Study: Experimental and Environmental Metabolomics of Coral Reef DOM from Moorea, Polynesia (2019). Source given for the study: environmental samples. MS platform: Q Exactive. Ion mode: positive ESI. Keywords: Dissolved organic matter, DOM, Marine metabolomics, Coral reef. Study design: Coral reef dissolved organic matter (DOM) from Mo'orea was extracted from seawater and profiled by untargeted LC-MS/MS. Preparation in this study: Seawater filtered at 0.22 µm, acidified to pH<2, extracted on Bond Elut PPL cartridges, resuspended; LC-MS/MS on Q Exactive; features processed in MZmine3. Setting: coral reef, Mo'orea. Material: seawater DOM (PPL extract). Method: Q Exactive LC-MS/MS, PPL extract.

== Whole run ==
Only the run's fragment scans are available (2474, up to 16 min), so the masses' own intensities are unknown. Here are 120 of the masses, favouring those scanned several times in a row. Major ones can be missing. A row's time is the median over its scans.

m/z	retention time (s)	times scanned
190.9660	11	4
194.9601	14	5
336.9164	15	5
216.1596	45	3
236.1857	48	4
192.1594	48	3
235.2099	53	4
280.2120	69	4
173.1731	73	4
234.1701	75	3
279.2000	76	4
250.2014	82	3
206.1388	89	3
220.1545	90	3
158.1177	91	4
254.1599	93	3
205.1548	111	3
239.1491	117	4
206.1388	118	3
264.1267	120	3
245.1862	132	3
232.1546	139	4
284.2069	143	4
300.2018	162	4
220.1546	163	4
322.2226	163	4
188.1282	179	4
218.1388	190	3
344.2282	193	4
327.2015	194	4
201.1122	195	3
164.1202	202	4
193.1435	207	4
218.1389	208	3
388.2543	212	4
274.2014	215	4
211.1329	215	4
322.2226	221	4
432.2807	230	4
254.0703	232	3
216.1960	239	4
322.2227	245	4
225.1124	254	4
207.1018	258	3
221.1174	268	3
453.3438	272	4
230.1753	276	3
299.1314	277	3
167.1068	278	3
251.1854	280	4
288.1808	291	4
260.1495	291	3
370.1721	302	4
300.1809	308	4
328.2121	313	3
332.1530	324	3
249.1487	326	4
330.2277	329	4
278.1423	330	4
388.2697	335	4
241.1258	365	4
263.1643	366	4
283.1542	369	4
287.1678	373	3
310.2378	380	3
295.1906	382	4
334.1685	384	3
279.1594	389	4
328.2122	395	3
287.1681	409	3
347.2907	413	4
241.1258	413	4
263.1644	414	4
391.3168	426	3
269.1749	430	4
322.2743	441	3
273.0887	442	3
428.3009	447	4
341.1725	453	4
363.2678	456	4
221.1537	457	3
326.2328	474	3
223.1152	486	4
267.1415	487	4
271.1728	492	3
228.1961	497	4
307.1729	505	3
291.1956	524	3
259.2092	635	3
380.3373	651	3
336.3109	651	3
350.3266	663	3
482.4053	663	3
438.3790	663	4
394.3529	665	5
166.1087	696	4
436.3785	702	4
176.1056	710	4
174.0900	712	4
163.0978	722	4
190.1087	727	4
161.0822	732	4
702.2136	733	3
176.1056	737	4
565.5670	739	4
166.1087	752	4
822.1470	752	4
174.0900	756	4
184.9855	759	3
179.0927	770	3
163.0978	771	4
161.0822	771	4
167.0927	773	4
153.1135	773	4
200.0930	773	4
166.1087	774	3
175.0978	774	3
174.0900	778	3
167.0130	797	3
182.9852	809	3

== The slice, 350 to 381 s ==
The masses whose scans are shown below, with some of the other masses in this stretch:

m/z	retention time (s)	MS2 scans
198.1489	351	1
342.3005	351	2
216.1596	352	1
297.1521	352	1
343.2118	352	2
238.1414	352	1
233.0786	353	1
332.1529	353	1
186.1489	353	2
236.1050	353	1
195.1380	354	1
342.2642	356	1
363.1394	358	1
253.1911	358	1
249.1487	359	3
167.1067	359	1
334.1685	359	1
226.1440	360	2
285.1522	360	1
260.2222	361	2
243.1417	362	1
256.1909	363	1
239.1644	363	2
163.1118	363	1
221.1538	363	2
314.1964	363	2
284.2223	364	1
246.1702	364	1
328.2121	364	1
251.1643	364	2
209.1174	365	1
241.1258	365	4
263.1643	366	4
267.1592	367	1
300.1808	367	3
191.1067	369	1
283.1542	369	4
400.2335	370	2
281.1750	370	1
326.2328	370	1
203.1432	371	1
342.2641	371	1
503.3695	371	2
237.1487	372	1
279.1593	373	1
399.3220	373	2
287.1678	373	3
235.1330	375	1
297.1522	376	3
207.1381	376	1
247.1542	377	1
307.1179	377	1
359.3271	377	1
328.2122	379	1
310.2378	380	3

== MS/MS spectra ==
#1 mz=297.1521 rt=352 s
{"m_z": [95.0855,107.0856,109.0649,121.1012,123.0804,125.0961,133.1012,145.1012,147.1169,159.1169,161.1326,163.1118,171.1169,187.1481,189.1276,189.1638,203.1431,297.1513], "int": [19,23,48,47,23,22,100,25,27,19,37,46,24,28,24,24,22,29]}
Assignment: Formula candidates: C16H25O3S+, score 0.85. Under C16H25O3S+: assigned product ions: 203.1431 C14H19O+, 189.1638 C14H21+, 189.1276 C13H17O+, 187.1481 C14H19+, 171.1169 C13H15+, 163.1118 C11H15O+, 161.1326 C12H17+, 159.1169 C12H15+, 147.1169 C11H15+, 145.1012 C11H13+, 133.1012 C10H13+, 125.0961 C8H13O+, 123.0804 C8H11O+, 121.1012 C9H13+, 109.0649 C7H9O+, 107.0856 C8H11+, 95.0855 C7H11+.

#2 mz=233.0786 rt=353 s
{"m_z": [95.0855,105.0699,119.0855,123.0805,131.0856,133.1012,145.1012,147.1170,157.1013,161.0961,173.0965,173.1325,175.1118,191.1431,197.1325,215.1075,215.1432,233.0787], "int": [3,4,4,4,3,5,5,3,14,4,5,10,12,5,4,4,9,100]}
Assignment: Tentative composition C11H14NaO4+.

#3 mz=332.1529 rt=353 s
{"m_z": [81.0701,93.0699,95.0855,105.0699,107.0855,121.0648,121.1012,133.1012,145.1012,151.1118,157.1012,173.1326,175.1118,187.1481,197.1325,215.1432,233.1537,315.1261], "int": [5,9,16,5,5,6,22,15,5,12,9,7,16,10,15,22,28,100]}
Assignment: Likely formula C15H22O5S ([M+NH4]+, ion C15H26NO5S+). Estimated probability 0.86.
Peaks: 315.1261 = C15H23O5S+ (loss of NH3); 233.1537 = C15H21O2+; 187.1481 = C14H19+; 175.1118 = C12H15O+; 173.1326 = C13H17+; 157.1012 = C12H13+; 151.1118 = C10H15O+ (loss of C5H11NO4S); 145.1012 = C11H13+; 133.1012 = C10H13+ (loss of C5H13NO5S); 121.1012 = C9H13+; 121.0648 = C8H9O+; 107.0855 = C8H11+; 105.0699 = C8H9+; 95.0855 = C7H11+; 93.0699 = C7H9+; 81.0701 = C6H9+

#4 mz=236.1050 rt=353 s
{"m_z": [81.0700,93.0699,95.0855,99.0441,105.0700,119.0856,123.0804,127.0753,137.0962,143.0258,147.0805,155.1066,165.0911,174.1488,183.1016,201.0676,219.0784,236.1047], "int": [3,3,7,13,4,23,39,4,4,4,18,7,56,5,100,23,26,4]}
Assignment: The ion is C10H19ClNO3+. Estimated probability 0.97.
Peaks: 236.1047 = C10H19ClNO3+ (precursor); 219.0784 = C10H16ClO3+ (loss of NH3); 201.0676 = C10H14ClO2+ (loss of H2O + NH3); 155.1066 = C9H15O2+ (loss of CH4ClNO); 143.0258 = C7H8ClO+; 137.0962 = C9H13O+; 123.0804 = C8H11O+; 119.0856 = C9H11+; 99.0441 = C5H7O2+ (loss of C5H12ClNO); 95.0855 = C7H11+ (loss of C3H8ClNO3)

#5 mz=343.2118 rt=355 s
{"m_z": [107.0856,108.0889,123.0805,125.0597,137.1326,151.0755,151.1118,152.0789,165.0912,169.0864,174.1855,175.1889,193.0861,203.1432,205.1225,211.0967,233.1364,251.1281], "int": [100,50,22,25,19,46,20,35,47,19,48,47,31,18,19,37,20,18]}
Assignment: The ion is C18H31O6+. Another ion of the same compound would help confirm this. Estimated probability 0.91.
Peaks: 211.0967 = C11H15O4+ (loss of C7H16O2); 169.0864 = C9H13O3+ (loss of C9H18O3); 165.0912 = C10H13O2+ (loss of C8H18O4); 151.1118 = C10H15O+ (loss of C8H16O5); 151.0755 = C9H11O2+ (loss of C9H20O4); 137.1326 = C10H17+; 125.0597 = C7H9O2+; 123.0805 = C8H11O+; 107.0856 = C8H11+

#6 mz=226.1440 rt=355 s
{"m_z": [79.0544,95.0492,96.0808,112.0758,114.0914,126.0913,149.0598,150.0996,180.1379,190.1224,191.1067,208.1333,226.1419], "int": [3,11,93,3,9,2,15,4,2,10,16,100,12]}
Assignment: The ion is C12H20NO3+. Estimated probability 1.00.
Peaks: 226.1419 = C12H20NO3+ (precursor); 208.1333 = C12H18NO2+ (loss of H2O); 191.1067 = C12H15O2+ (loss of H2O + NH3); 190.1224 = C12H16NO+ (loss of 2 H2O); 149.0598 = C9H9O2+; 114.0914 = C6H12NO+ (loss of C6H8O2); 96.0808 = C6H10N+ (loss of C6H10O3); 95.0492 = C6H7O+ (loss of C6H13NO2)

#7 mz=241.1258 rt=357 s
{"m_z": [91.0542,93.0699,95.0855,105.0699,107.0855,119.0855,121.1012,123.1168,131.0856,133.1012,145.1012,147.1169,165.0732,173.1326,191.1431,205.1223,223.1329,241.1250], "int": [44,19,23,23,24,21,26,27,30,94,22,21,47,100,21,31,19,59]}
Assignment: Tentative composition C13H21O2S+. Estimated probability 0.63.
Peaks: 241.1250 = C13H21O2S+ (precursor); 205.1223 = C13H17O2+; 191.1431 = C13H19O+ (loss of H2OS); 173.1326 = C13H17+; 165.0732 = C10H13S+ (loss of C3H8O2); 147.1169 = C11H15+ (loss of C2H6O2S); 145.1012 = C11H13+; 133.1012 = C10H13+ (loss of C3H8O2S); 131.0856 = C10H11+; 123.1168 = C9H15+ (loss of C4H6O2S); 121.1012 = C9H13+ (loss of C4H8O2S); 119.0855 = C9H11+ (loss of C4H10O2S); 107.0855 = C8H11+ (loss of C5H10O2S); 105.0699 = C8H9+ (loss of C5H12O2S); 95.0855 = C7H11+ (loss of C6H10O2S); 93.0699 = C7H9+ (loss of C6H12O2S); 91.0542 = C7H7+ (loss of C6H14O2S)

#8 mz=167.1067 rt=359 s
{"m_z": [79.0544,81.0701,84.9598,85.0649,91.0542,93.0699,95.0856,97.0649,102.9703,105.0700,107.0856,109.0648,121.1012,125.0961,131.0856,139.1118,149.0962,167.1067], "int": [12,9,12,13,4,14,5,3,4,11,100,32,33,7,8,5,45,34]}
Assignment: The ion is C10H15O2+. Estimated probability 1.00.
Peaks: 167.1067 = C10H15O2+ (precursor); 149.0962 = C10H13O+ (loss of H2O); 139.1118 = C9H15O+ (loss of CO); 131.0856 = C10H11+ (loss of 2 H2O); 125.0961 = C8H13O+ (loss of C2H2O); 121.1012 = C9H13+ (loss of CH2O2); 109.0648 = C7H9O+ (loss of C3H6O); 107.0856 = C8H11+ (loss of C2H4O2); 105.0700 = C8H9+ (loss of C2H6O2); 95.0856 = C7H11+ (loss of C3H4O2); 93.0699 = C7H9+ (loss of C3H6O2); 91.0542 = C7H7+ (loss of C3H8O2); 85.0649 = C5H9O+ (loss of C5H6O); 81.0701 = C6H9+ (loss of C4H6O2); 79.0544 = C6H7+ (loss of C4H8O2)

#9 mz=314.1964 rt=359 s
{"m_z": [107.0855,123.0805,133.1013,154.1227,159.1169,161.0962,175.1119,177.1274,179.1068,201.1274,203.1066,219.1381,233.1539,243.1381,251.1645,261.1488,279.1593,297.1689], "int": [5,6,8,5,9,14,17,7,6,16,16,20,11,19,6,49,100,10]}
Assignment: The ion is C16H28NO5+. Estimated probability 1.00.
Peaks: 297.1689 = C16H25O5+ (loss of NH3); 279.1593 = C16H23O4+ (loss of H2O + NH3); 261.1488 = C16H21O3+ (loss of 2 H2O + NH3); 251.1645 = C15H23O3+ (loss of CH5NO2); 243.1381 = C16H19O2+; 233.1539 = C15H21O2+; 219.1381 = C14H19O2+; 203.1066 = C13H15O2+; 201.1274 = C14H17O+; 179.1068 = C11H15O2+ (loss of C5H13NO3); 177.1274 = C12H17O+ (loss of C4H11NO4); 161.0962 = C11H13O+; 159.1169 = C12H15+; 154.1227 = C9H16NO+ (loss of C7H12O4); 133.1013 = C10H13+ (loss of C6H15NO5); 123.0805 = C8H11O+ (loss of C8H17NO4); 107.0855 = C8H11+

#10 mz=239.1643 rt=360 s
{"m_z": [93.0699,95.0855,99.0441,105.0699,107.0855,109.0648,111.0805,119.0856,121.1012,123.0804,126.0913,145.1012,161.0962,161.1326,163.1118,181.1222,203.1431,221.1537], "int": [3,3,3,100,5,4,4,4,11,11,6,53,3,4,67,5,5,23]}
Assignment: The ion is C14H23O3+. Estimated probability 1.00.
Peaks: 221.1537 = C14H21O2+ (loss of H2O); 203.1431 = C14H19O+ (loss of 2 H2O); 181.1222 = C11H17O2+ (loss of C3H6O); 163.1118 = C11H15O+ (loss of C3H8O2); 161.1326 = C12H17+ (loss of C2H6O3); 145.1012 = C11H13+; 123.0804 = C8H11O+ (loss of C6H12O2); 121.1012 = C9H13+ (loss of C5H10O3); 119.0856 = C9H11+ (loss of C5H12O3); 111.0805 = C7H11O+ (loss of C7H12O2); 107.0855 = C8H11+ (loss of C6H12O3); 105.0699 = C8H9+ (loss of C6H14O3)

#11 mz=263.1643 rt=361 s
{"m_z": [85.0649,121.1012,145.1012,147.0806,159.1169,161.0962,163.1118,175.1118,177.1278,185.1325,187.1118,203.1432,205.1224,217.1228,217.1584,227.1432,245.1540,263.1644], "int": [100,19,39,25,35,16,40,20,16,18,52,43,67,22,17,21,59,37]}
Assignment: The ion is C16H23O3+. Estimated probability 1.00.
Peaks: 263.1644 = C16H23O3+ (precursor); 245.1540 = C16H21O2+ (loss of H2O); 227.1432 = C16H19O+ (loss of 2 H2O); 217.1584 = C15H21O+ (loss of CH2O2); 217.1228 = C14H17O2+ (loss of C2H6O); 205.1224 = C13H17O2+ (loss of C3H6O); 203.1432 = C14H19O+ (loss of C2H4O2); 187.1118 = C13H15O+ (loss of C3H8O2); 185.1325 = C14H17+ (loss of C2H6O3); 177.1278 = C12H17O+ (loss of C4H6O2); 175.1118 = C12H15O+ (loss of C4H8O2); 163.1118 = C11H15O+ (loss of C5H8O2); 161.0962 = C11H13O+ (loss of C5H10O2); 159.1169 = C12H15+ (loss of C4H8O3); 147.0806 = C10H11O+ (loss of C6H12O2); 145.1012 = C11H13+ (loss of C5H10O3); 121.1012 = C9H13+ (loss of C7H10O3); 85.0649 = C5H9O+ (loss of C11H14O2)

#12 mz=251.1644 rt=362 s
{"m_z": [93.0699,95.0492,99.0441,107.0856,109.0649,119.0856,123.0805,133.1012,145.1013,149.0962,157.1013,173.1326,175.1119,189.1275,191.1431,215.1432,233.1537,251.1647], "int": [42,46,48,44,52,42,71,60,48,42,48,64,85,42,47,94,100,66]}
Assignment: Likely formula C15H22O3 ([M+H]+, ion C15H23O3+). Estimated probability 0.77.
Peaks: 251.1647 = C15H23O3+ (precursor); 233.1537 = C15H21O2+ (loss of H2O); 215.1432 = C15H19O+ (loss of 2 H2O); 191.1431 = C13H19O+ (loss of C2H4O2); 189.1275 = C13H17O+ (loss of C2H6O2); 175.1119 = C12H15O+ (loss of C3H8O2); 173.1326 = C13H17+ (loss of C2H6O3); 157.1013 = C12H13+; 149.0962 = C10H13O+ (loss of C5H10O2); 145.1013 = C11H13+ (loss of C4H10O3); 133.1012 = C10H13+ (loss of C5H10O3); 123.0805 = C8H11O+ (loss of C7H12O2); 119.0856 = C9H11+ (loss of C6H12O3); 109.0649 = C7H9O+ (loss of C8H14O2); 107.0856 = C8H11+ (loss of C7H12O3); 99.0441 = C5H7O2+ (loss of C10H16O); 95.0492 = C6H7O+ (loss of C9H16O2); 93.0699 = C7H9+ (loss of C8H14O3)

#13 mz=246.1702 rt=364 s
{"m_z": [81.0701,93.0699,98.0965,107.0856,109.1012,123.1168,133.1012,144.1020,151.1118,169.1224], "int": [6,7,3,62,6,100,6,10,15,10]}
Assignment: The ion is C12H24NO4+. Estimated probability 1.00.
Peaks: 169.1224 = C10H17O2+ (loss of C2H7NO2); 151.1118 = C10H15O+; 133.1012 = C10H13+; 123.1168 = C9H15+ (loss of C3H9NO4); 109.1012 = C8H13+ (loss of C4H11NO4); 107.0856 = C8H11+; 93.0699 = C7H9+; 81.0701 = C6H9+ (loss of C6H15NO4)

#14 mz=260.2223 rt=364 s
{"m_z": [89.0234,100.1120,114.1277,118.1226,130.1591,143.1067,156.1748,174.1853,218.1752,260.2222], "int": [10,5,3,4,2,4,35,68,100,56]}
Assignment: Likely formula C14H29NO3 ([M+H]+, ion C14H30NO3+). Estimated probability 0.88.
Peaks: 260.2222 = C14H30NO3+ (precursor); 218.1752 = C11H24NO3+ (loss of C3H6); 174.1853 = C10H24NO+ (loss of C4H6O2); 156.1748 = C10H22N+ (loss of C4H8O3); 143.1067 = C8H15O2+ (loss of C6H15NO); 100.1120 = C6H14N+ (loss of C8H16O3); 89.0234 = C3H5O3+ (loss of C11H25N)

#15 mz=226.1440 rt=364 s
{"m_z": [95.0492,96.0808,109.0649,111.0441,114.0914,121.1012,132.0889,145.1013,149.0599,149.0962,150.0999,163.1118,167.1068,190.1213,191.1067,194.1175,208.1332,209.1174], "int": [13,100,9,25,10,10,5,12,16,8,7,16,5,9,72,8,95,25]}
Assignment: The ion is C12H20NO3+. Estimated probability 1.00.
Peaks: 209.1174 = C12H17O3+ (loss of NH3); 208.1332 = C12H18NO2+ (loss of H2O); 194.1175 = C11H16NO2+ (loss of CH4O); 191.1067 = C12H15O2+ (loss of H2O + NH3); 167.1068 = C10H15O2+ (loss of C2H5NO); 163.1118 = C11H15O+ (loss of CH5NO2); 149.0962 = C10H13O+ (loss of C2H7NO2); 149.0599 = C9H9O2+; 145.1013 = C11H13+; 121.1012 = C9H13+ (loss of C3H7NO3); 114.0914 = C6H12NO+ (loss of C6H8O2); 111.0441 = C6H7O2+ (loss of C6H13NO); 109.0649 = C7H9O+ (loss of C5H11NO2); 96.0808 = C6H10N+ (loss of C6H10O3); 95.0492 = C6H7O+ (loss of C6H13NO2)

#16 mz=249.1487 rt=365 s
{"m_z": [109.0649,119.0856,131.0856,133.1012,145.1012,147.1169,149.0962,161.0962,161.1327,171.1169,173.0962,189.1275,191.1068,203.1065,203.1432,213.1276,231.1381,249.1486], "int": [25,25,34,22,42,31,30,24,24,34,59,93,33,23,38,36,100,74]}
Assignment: The ion is C15H21O3+. Estimated probability 1.00. Likely class: Prenol lipids.
Peaks: 249.1486 = C15H21O3+ (precursor); 231.1381 = C15H19O2+ (loss of H2O); 213.1276 = C15H17O+ (loss of 2 H2O); 203.1432 = C14H19O+ (loss of CH2O2); 203.1065 = C13H15O2+ (loss of C2H6O); 191.1068 = C12H15O2+ (loss of C3H6O); 189.1275 = C13H17O+ (loss of C2H4O2); 173.0962 = C12H13O+ (loss of C3H8O2); 171.1169 = C13H15+ (loss of C2H6O3); 161.1327 = C12H17+ (loss of C3H4O3); 161.0962 = C11H13O+ (loss of C4H8O2); 149.0962 = C10H13O+ (loss of C5H8O2); 147.1169 = C11H15+ (loss of C4H6O3); 145.1012 = C11H13+ (loss of C4H8O3); 133.1012 = C10H13+ (loss of C5H8O3); 131.0856 = C10H11+ (loss of C5H10O3); 119.0856 = C9H11+ (loss of C6H10O3); 109.0649 = C7H9O+ (loss of C8H12O2)

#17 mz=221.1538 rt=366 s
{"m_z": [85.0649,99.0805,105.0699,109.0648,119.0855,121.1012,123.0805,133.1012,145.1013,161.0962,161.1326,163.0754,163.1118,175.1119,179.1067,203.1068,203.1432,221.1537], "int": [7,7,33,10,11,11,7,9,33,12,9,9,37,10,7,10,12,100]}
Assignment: The ion is C14H21O2+. Estimated probability 1.00.
Peaks: 221.1537 = C14H21O2+ (precursor); 203.1432 = C14H19O+ (loss of H2O); 179.1067 = C11H15O2+ (loss of C3H6); 175.1119 = C12H15O+ (loss of C2H6O); 163.1118 = C11H15O+ (loss of C3H6O); 163.0754 = C10H11O2+ (loss of C4H10); 161.1326 = C12H17+ (loss of C2H4O2); 161.0962 = C11H13O+ (loss of C3H8O); 145.1013 = C11H13+ (loss of C3H8O2); 133.1012 = C10H13+ (loss of C4H8O2); 123.0805 = C8H11O+ (loss of C6H10O); 121.1012 = C9H13+ (loss of C5H8O2); 119.0855 = C9H11+ (loss of C5H10O2); 109.0648 = C7H9O+ (loss of C7H12O); 105.0699 = C8H9+ (loss of C6H12O2); 99.0805 = C6H11O+ (loss of C8H10O); 85.0649 = C5H9O+ (loss of C9H12O)

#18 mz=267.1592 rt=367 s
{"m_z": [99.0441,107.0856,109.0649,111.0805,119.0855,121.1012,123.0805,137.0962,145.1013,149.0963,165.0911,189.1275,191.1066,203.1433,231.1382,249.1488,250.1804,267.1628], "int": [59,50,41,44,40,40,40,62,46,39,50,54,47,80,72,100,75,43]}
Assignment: The ion is C15H23O4+. Estimated probability 1.00. Likely class: Prenol lipids.
Peaks: 249.1488 = C15H21O3+ (loss of H2O); 231.1382 = C15H19O2+ (loss of 2 H2O); 203.1433 = C14H19O+ (loss of CH2O2 + H2O); 191.1066 = C12H15O2+ (loss of C3H8O2); 189.1275 = C13H17O+ (loss of C2H6O3); 165.0911 = C10H13O2+ (loss of C5H10O2); 149.0963 = C10H13O+ (loss of C5H10O3); 145.1013 = C11H13+ (loss of C4H10O4); 137.0962 = C9H13O+ (loss of C6H10O3); 123.0805 = C8H11O+ (loss of C7H12O3); 121.1012 = C9H13+ (loss of C6H10O4); 119.0855 = C9H11+ (loss of C6H12O4); 111.0805 = C7H11O+ (loss of C8H12O3); 109.0649 = C7H9O+ (loss of C8H14O3); 107.0856 = C8H11+ (loss of C7H12O4); 99.0441 = C5H7O2+ (loss of C10H16O2)

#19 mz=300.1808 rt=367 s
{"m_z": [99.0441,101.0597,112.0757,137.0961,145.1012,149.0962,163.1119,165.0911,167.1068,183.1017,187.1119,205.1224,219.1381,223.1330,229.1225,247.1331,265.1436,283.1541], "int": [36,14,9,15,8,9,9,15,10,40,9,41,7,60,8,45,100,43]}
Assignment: The ion is C15H26NO5+. Estimated probability 1.00.
Peaks: 283.1541 = C15H23O5+ (loss of NH3); 265.1436 = C15H21O4+ (loss of H2O + NH3); 247.1331 = C15H19O3+ (loss of 2 H2O + NH3); 229.1225 = C15H17O2+; 223.1330 = C13H19O3+ (loss of C2H7NO2); 219.1381 = C14H19O2+; 205.1224 = C13H17O2+; 187.1119 = C13H15O+; 183.1017 = C10H15O3+ (loss of C5H11NO2); 167.1068 = C10H15O2+ (loss of C5H11NO3); 165.0911 = C10H13O2+ (loss of C5H13NO3); 163.1119 = C11H15O+ (loss of C4H11NO4); 149.0962 = C10H13O+ (loss of C5H13NO4); 145.1012 = C11H13+; 137.0961 = C9H13O+ (loss of C6H13NO4); 101.0597 = C5H9O2+ (loss of C10H17NO3); 99.0441 = C5H7O2+

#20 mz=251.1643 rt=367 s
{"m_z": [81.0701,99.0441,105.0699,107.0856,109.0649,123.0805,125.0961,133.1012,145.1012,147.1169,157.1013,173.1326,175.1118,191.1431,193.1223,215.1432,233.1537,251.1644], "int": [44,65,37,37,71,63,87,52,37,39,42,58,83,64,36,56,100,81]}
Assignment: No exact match. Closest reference: Dihydroartemisinin, CC1CCC2C(C)C(O)OC3OC4(C)CCC1C32OO4 ([M+H-2H2O]+ 249.1485), shifted by +2.0157 (+H2). That gives C15H23O3+. Treat the relationship as a lead only.
Peaks: 251.1644 = C15H23O3+ (precursor); 233.1537 = C15H21O2+ (loss of H2O); 215.1432 = C15H19O+ (loss of 2 H2O); 193.1223 = C12H17O2+ (loss of C3H6O); 191.1431 = C13H19O+ (loss of C2H4O2); 175.1118 = C12H15O+ (loss of C3H8O2); 173.1326 = C13H17+ (loss of C2H6O3); 157.1013 = C12H13+; 147.1169 = C11H15+ (loss of C4H8O3); 145.1012 = C11H13+ (loss of C4H10O3); 133.1012 = C10H13+ (loss of C5H10O3); 125.0961 = C8H13O+ (loss of C7H10O2); 123.0805 = C8H11O+ (loss of C7H12O2); 109.0649 = C7H9O+ (loss of C8H14O2); 107.0856 = C8H11+ (loss of C7H12O3); 105.0699 = C8H9+ (loss of C7H14O3); 81.0701 = C6H9+ (loss of C9H14O3)

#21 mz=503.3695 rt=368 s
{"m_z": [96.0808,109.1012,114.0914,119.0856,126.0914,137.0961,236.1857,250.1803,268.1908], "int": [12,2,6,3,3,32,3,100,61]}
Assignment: Tentative composition C26H51N2O7+. Estimated probability 0.61.
Peaks: 268.1908 = C15H26NO3+; 250.1803 = C15H24NO2+; 137.0961 = C9H13O+; 114.0914 = C6H12NO+; 96.0808 = C6H10N+

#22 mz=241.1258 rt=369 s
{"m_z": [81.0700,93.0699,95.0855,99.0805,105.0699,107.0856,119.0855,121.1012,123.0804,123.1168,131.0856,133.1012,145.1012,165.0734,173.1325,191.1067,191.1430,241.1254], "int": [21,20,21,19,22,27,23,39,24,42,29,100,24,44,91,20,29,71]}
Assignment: Tentative composition C13H21O2S+. Estimated probability 0.63.
Peaks: 241.1254 = C13H21O2S+ (precursor); 191.1430 = C13H19O+ (loss of H2OS); 191.1067 = C12H15O2+; 173.1325 = C13H17+; 165.0734 = C10H13S+ (loss of C3H8O2); 145.1012 = C11H13+; 133.1012 = C10H13+ (loss of C3H8O2S); 131.0856 = C10H11+; 123.1168 = C9H15+ (loss of C4H6O2S); 123.0804 = C8H11O+ (loss of C5H10OS); 121.1012 = C9H13+ (loss of C4H8O2S); 119.0855 = C9H11+ (loss of C4H10O2S); 107.0856 = C8H11+ (loss of C5H10O2S); 105.0699 = C8H9+ (loss of C5H12O2S); 99.0805 = C6H11O+ (loss of C7H10OS); 95.0855 = C7H11+ (loss of C6H10O2S); 93.0699 = C7H9+ (loss of C6H12O2S); 81.0700 = C6H9+ (loss of C7H12O2S)

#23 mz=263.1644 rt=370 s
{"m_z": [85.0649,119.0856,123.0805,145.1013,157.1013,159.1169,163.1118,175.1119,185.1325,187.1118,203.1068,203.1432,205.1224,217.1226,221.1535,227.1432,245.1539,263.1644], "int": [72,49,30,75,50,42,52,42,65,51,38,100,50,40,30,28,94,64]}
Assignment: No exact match. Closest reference: parthenolide, C=C1C(=O)OC2C1CCC(C)=CCCC1(C)OC21 ([M+H]+ 249.1485), shifted by +14.0157 (+CH2). Likely C16H22O3, observed as [M+H]+. The formula is firmer than the structure.
Peaks: 263.1644 = C16H23O3+ (precursor); 245.1539 = C16H21O2+ (loss of H2O); 227.1432 = C16H19O+ (loss of 2 H2O); 217.1226 = C14H17O2+ (loss of C2H6O); 205.1224 = C13H17O2+ (loss of C3H6O); 203.1432 = C14H19O+ (loss of C2H4O2); 203.1068 = C13H15O2+ (loss of C3H8O); 187.1118 = C13H15O+ (loss of C3H8O2); 185.1325 = C14H17+ (loss of C2H6O3); 175.1119 = C12H15O+ (loss of C4H8O2); 159.1169 = C12H15+ (loss of C4H8O3); 157.1013 = C12H13+ (loss of C4H10O3); 145.1013 = C11H13+ (loss of C5H10O3); 123.0805 = C8H11O+ (loss of C8H12O2); 119.0856 = C9H11+ (loss of C7H12O3)

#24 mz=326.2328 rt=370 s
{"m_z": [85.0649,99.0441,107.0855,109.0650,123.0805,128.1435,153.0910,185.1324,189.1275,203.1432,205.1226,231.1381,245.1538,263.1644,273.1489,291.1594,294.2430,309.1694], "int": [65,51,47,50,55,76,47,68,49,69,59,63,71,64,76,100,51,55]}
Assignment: Tentative composition C18H32NO4+. Estimated probability 0.72.
Peaks: 263.1644 = C16H23O3+; 245.1538 = C16H21O2+; 231.1381 = C15H19O2+; 153.0910 = C9H13O2+ (loss of C9H19NO2); 123.0805 = C8H11O+; 109.0650 = C7H9O+; 107.0855 = C8H11+; 99.0441 = C5H7O2+; 85.0649 = C5H9O+

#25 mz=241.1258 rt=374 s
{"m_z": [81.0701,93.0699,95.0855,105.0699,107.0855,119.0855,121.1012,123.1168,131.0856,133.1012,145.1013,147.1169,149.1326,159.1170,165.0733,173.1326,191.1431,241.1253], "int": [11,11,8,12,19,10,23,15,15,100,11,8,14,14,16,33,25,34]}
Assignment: Tentative composition C13H21O2S+. Estimated probability 0.63.
Peaks: 241.1253 = C13H21O2S+ (precursor); 191.1431 = C13H19O+ (loss of H2OS); 173.1326 = C13H17+; 165.0733 = C10H13S+ (loss of C3H8O2); 159.1170 = C12H15+; 149.1326 = C11H17+ (loss of C2H4O2S); 147.1169 = C11H15+ (loss of C2H6O2S); 145.1013 = C11H13+; 133.1012 = C10H13+ (loss of C3H8O2S); 131.0856 = C10H11+; 123.1168 = C9H15+ (loss of C4H6O2S); 121.1012 = C9H13+ (loss of C4H8O2S); 119.0855 = C9H11+ (loss of C4H10O2S); 107.0855 = C8H11+ (loss of C5H10O2S); 105.0699 = C8H9+ (loss of C5H12O2S); 95.0855 = C7H11+ (loss of C6H10O2S); 93.0699 = C7H9+ (loss of C6H12O2S); 81.0701 = C6H9+ (loss of C7H12O2S)

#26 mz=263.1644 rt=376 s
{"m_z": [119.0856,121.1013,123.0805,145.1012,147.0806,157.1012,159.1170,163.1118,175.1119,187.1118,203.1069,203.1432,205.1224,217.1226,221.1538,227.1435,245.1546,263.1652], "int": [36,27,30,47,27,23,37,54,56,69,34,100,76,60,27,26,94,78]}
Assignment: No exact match. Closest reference: Dihydroartemisinin, CC1CCC2C(C)C(O)OC3OC4(C)CCC1C32OO4 ([M+H-2H2O]+ 249.1485), shifted by +14.0157 (+CH2). Ion formula C16H23O3+. Treat the relationship as a lead only.
Peaks: 263.1652 = C16H23O3+ (precursor); 245.1546 = C16H21O2+ (loss of H2O); 227.1435 = C16H19O+ (loss of 2 H2O); 221.1538 = C14H21O2+ (loss of C2H2O); 205.1224 = C13H17O2+ (loss of C3H6O); 203.1432 = C14H19O+ (loss of C2H4O2); 187.1118 = C13H15O+ (loss of C3H8O2); 175.1119 = C12H15O+ (loss of C4H8O2); 163.1118 = C11H15O+ (loss of C5H8O2); 159.1170 = C12H15+ (loss of C4H8O3); 157.1012 = C12H13+ (loss of C4H10O3); 147.0806 = C10H11O+ (loss of C6H12O2); 145.1012 = C11H13+ (loss of C5H10O3); 123.0805 = C8H11O+ (loss of C8H12O2); 121.1013 = C9H13+ (loss of C7H10O3); 119.0856 = C9H11+ (loss of C7H12O3)

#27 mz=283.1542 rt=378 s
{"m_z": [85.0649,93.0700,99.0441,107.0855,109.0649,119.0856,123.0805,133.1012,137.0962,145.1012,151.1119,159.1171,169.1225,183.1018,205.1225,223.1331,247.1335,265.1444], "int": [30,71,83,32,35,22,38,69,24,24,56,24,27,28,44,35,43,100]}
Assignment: The ion is C15H23O5+. Estimated probability 1.00.
Peaks: 265.1444 = C15H21O4+ (loss of H2O); 247.1335 = C15H19O3+ (loss of 2 H2O); 223.1331 = C13H19O3+ (loss of C2H4O2); 205.1225 = C13H17O2+ (loss of C2H6O3); 183.1018 = C10H15O3+ (loss of C5H8O2); 169.1225 = C10H17O2+ (loss of C5H6O3); 159.1171 = C12H15+ (loss of C3H8O5); 151.1119 = C10H15O+ (loss of C5H8O4); 145.1012 = C11H13+ (loss of C4H10O5); 137.0962 = C9H13O+ (loss of C6H10O4); 133.1012 = C10H13+ (loss of C5H10O5); 123.0805 = C8H11O+ (loss of C7H12O4); 119.0856 = C9H11+ (loss of C6H12O5); 109.0649 = C7H9O+ (loss of C8H14O4); 107.0855 = C8H11+ (loss of C7H12O5); 99.0441 = C5H7O2+ (loss of C10H16O3); 93.0700 = C7H9+ (loss of C8H14O5); 85.0649 = C5H9O+ (loss of C10H14O4)

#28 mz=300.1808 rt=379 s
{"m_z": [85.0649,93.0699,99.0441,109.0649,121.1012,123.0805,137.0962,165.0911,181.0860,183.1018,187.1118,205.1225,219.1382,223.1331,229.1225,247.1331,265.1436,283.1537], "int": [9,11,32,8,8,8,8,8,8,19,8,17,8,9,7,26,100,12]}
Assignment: The ion is C15H26NO5+. Estimated probability 1.00.
Peaks: 283.1537 = C15H23O5+ (loss of NH3); 265.1436 = C15H21O4+ (loss of H2O + NH3); 247.1331 = C15H19O3+ (loss of 2 H2O + NH3); 229.1225 = C15H17O2+; 223.1331 = C13H19O3+ (loss of C2H7NO2); 219.1382 = C14H19O2+; 205.1225 = C13H17O2+; 187.1118 = C13H15O+; 183.1018 = C10H15O3+ (loss of C5H11NO2); 181.0860 = C10H13O3+ (loss of C5H13NO2); 165.0911 = C10H13O2+ (loss of C5H13NO3); 137.0962 = C9H13O+ (loss of C6H13NO4); 123.0805 = C8H11O+ (loss of C7H15NO4); 121.1012 = C9H13+ (loss of C6H13NO5); 109.0649 = C7H9O+ (loss of C8H17NO4); 99.0441 = C5H7O2+; 93.0699 = C7H9+; 85.0649 = C5H9O+

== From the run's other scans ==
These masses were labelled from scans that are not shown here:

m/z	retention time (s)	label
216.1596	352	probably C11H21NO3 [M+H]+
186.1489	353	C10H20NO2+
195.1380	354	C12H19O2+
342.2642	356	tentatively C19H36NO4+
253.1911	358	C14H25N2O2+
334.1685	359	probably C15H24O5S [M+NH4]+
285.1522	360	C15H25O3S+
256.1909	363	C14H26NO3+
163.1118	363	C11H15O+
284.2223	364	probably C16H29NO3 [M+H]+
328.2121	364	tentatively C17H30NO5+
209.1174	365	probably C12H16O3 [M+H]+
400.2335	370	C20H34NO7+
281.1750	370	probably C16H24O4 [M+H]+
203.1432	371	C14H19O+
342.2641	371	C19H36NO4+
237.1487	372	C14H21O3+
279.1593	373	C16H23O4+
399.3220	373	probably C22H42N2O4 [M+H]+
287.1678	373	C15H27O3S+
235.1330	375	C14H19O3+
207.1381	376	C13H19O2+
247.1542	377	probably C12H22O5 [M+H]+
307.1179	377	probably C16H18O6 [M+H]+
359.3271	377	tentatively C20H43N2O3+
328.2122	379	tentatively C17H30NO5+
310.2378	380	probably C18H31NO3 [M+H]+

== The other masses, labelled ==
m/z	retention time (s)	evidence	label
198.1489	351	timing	probably [M+H-H2O]+ of the molecule that gives 216.1596 (C11H21NO3)
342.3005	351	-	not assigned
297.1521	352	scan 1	not assigned
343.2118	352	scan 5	probably C18H31O6+
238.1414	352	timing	probably [M+Na]+ of the molecule that gives 216.1596 (C11H21NO3)
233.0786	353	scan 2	tentatively C11H14NaO4+
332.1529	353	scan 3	probably C15H22O5S [M+NH4]+
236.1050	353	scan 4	C10H19ClNO3+
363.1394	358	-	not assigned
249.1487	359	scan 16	C15H21O3+
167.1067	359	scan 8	C10H15O2+
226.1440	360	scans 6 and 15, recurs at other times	C12H20NO3+ (perhaps background, or a peak's tail)
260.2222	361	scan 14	probably C14H29NO3 [M+H]+
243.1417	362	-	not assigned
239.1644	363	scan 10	C14H23O3+
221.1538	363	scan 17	C14H21O2+
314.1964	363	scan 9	C16H28NO5+
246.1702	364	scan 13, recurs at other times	C12H24NO4+ (perhaps background, or a peak's tail)
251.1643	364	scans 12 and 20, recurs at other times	probably C15H22O3 [M+H]+ (perhaps background, or a peak's tail)
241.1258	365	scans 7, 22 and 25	tentatively C13H21O2S+
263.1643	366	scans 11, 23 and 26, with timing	probably [M+H-H2O]+ of the molecule that gives 281.1750 (C16H24O4)
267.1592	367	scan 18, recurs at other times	C15H23O4+ (perhaps background, or a peak's tail)
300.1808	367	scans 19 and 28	C15H26NO5+
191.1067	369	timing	probably [M+H-H2O]+ of the molecule that gives 209.1174 (C12H16O3)
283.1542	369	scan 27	C15H23O5+
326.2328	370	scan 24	tentatively C18H32NO4+
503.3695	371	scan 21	tentatively C26H51N2O7+
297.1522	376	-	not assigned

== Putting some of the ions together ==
- At 352 s, 3 masses probably come from one molecule, C11H21NO3: 216.1596 [M+H]+, 238.1414 [M+Na]+ and 198.1489 [M+H-H2O]+.
- At 365 s, 2 masses probably come from one molecule, C12H16O3: 209.1174 [M+H]+ and 191.1067 [M+H-H2O]+.
- At 370 s, 2 masses probably come from one molecule, C16H24O4: 281.1750 [M+H]+ and 263.1643 [M+H-H2O]+.